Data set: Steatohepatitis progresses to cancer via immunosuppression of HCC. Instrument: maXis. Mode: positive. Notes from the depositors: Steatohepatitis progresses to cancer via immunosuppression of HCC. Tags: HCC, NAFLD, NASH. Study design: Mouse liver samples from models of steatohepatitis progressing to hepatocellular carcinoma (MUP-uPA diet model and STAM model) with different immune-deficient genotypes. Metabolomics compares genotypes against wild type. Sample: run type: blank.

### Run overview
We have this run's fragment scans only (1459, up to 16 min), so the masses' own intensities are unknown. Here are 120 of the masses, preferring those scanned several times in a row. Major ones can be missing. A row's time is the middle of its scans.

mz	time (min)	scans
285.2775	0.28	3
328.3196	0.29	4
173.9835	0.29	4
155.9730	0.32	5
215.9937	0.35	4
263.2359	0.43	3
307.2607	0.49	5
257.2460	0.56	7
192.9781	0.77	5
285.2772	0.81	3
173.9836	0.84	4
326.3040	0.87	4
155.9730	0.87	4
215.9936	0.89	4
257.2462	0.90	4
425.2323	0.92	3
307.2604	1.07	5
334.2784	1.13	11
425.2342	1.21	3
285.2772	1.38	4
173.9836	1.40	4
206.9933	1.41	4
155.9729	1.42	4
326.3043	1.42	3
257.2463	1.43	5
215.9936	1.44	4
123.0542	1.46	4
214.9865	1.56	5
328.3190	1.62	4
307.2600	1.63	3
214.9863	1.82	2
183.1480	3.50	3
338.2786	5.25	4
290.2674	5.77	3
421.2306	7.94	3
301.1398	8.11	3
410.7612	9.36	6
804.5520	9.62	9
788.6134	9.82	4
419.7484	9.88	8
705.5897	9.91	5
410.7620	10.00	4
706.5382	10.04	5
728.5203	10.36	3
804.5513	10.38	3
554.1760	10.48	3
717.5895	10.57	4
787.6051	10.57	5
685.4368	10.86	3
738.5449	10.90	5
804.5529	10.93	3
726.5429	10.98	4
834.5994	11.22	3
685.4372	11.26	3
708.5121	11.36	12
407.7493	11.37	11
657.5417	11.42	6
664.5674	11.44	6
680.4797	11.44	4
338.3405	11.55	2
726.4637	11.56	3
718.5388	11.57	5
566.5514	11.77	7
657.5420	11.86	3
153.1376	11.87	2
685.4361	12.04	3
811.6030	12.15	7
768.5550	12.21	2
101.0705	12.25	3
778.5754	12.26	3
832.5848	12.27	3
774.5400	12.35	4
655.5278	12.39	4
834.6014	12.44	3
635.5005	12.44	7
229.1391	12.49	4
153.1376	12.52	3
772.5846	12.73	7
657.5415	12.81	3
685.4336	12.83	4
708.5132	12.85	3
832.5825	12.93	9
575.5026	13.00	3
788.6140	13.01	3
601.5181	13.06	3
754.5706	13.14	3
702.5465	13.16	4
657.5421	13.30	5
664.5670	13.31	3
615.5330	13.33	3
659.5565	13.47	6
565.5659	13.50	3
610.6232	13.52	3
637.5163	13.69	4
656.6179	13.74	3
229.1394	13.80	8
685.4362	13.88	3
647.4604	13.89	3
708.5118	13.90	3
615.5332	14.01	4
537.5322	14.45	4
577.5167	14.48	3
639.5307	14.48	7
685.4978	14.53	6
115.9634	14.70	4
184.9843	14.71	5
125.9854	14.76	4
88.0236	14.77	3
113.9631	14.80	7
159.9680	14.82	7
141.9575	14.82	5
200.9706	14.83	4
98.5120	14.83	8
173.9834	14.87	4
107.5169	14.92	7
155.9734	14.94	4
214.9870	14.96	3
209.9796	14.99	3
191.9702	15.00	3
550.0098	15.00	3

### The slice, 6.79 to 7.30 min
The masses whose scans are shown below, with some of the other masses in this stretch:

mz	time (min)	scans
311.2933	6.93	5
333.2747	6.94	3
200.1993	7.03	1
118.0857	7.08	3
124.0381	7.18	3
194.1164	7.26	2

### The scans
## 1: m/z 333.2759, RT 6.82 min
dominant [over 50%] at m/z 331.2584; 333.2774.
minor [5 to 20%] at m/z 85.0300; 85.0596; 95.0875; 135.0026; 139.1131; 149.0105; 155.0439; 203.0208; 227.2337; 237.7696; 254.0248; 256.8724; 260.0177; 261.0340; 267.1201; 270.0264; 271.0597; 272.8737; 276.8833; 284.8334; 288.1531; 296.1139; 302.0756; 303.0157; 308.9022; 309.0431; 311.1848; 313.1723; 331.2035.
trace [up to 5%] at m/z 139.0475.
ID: Ion formula probably C20H38NaO2+. This ion alone may not settle the call.

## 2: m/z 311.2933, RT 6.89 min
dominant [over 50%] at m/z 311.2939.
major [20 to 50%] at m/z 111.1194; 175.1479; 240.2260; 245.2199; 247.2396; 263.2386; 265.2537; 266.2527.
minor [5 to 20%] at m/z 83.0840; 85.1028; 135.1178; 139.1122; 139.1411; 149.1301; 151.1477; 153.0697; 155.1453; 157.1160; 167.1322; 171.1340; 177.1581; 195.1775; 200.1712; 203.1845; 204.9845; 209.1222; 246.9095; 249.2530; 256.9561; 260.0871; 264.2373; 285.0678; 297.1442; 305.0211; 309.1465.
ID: Ion formula probably C20H39O2+. Much of the strong signal is not assigned to this ion.

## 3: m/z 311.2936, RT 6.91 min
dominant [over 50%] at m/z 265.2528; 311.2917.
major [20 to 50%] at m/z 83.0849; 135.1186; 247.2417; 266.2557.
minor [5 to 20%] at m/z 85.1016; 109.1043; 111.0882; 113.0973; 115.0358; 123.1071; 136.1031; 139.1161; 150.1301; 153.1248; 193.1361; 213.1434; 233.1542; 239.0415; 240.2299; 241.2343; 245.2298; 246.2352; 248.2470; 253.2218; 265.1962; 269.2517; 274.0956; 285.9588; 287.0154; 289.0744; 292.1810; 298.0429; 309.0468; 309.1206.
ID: Tentatively the lipid FA 18:1 ethyl ester (C20H38O2, [M+H]+).

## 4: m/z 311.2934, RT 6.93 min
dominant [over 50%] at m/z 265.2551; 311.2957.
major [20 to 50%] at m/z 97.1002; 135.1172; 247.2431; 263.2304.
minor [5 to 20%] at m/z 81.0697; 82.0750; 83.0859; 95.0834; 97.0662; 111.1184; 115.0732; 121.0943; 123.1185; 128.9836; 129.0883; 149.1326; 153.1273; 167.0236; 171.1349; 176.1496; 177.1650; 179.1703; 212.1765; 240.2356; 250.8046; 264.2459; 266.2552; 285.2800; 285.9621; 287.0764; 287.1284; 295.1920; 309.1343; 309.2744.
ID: C20H39O2+; most likely C20H38O2 as [M+H]+. No structure assigned.

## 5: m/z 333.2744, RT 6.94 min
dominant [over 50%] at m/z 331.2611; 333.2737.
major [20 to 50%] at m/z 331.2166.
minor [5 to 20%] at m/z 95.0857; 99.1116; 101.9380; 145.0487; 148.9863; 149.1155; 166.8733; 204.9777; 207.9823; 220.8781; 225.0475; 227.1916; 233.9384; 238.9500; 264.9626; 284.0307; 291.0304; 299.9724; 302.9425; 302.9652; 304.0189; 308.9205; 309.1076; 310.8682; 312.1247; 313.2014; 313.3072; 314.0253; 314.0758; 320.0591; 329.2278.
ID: Ion formula probably C20H38NaO2+. This ion alone may not settle the call. Much of the strong signal is not assigned to this ion.

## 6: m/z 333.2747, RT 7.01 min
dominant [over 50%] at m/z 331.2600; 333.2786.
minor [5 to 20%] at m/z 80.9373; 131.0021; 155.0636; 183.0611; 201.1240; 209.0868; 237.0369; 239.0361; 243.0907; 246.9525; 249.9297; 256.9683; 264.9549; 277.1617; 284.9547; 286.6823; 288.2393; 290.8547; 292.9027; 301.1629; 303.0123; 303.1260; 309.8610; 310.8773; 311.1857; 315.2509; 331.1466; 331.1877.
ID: Ion formula probably C20H38NaO2+. This ion alone may not settle the call. Much of the strong signal is not assigned to this ion.

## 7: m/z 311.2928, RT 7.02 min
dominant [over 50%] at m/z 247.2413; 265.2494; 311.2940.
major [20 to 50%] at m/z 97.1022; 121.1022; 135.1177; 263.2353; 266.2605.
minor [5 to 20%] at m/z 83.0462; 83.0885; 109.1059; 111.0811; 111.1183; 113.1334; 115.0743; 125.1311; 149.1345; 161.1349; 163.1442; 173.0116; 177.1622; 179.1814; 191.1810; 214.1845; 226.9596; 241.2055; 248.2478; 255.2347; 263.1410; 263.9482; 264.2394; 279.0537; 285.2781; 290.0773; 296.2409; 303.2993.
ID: C20H39O2+; most likely C20H38O2 as [M+H]+. No structure assigned.

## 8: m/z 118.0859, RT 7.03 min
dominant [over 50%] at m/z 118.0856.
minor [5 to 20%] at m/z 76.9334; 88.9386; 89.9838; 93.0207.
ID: Ion formula probably C5H12NO2+.

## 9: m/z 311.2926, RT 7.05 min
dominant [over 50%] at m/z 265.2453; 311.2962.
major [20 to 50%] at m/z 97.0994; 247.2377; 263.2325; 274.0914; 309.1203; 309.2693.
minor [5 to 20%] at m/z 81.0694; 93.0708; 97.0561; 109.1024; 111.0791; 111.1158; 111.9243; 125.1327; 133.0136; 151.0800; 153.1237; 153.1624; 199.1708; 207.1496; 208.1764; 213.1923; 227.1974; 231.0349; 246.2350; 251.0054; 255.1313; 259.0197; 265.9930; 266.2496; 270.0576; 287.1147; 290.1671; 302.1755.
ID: Ion formula probably C20H39O2+. This scan alone may not settle the call. Much of the strong signal is not assigned to this ion.

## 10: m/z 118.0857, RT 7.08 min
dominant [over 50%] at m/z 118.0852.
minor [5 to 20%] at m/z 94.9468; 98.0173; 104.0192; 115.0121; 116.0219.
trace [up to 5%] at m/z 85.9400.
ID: Ion formula probably C5H12NO2+.

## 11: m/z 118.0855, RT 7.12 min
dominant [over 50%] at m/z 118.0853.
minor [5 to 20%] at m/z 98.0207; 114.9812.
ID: Ion formula probably C5H12NO2+. This scan alone may not settle the call.

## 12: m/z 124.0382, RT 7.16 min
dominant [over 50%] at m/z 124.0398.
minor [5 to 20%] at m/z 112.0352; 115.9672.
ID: Ion formula C6H6NO2+; adduct and structure open. This scan alone may not settle the call.

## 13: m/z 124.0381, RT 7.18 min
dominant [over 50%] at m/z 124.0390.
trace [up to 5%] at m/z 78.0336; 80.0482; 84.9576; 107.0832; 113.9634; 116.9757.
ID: Ion formula probably C6H6NO2+. This scan alone may not settle the call.

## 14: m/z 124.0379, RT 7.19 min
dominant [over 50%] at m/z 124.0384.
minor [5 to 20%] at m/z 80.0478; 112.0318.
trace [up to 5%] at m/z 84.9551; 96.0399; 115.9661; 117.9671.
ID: Ion formula probably C6H6NO2+. This scan alone may not settle the call.

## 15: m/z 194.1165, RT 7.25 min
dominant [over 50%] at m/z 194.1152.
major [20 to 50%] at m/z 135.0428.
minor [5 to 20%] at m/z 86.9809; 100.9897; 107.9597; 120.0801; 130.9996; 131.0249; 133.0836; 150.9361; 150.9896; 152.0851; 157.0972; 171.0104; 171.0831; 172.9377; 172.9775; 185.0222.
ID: Ion formula probably C11H16NO2+. This scan alone may not settle the call.

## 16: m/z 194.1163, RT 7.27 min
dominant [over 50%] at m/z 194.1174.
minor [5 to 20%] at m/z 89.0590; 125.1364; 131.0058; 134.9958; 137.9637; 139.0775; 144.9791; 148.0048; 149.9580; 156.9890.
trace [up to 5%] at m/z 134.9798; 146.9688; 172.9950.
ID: Ion formula probably C11H16NO2+. This scan alone may not settle the call.

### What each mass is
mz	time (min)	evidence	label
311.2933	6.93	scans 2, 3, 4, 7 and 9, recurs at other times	tentatively FA 18:1 ethyl ester, C20H38O2 [M+H]+ (perhaps background, or a peak's tail)
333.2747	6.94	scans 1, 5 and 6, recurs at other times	tentatively C20H38NaO2+ (perhaps background, or a peak's tail)
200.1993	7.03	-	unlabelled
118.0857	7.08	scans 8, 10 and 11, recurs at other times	tentatively C5H12NO2+ (perhaps background, or a peak's tail)
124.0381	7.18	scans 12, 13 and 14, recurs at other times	probably C6H6NO2+ (perhaps background, or a peak's tail)
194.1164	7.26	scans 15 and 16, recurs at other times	tentatively C11H16NO2+ (perhaps background, or a peak's tail)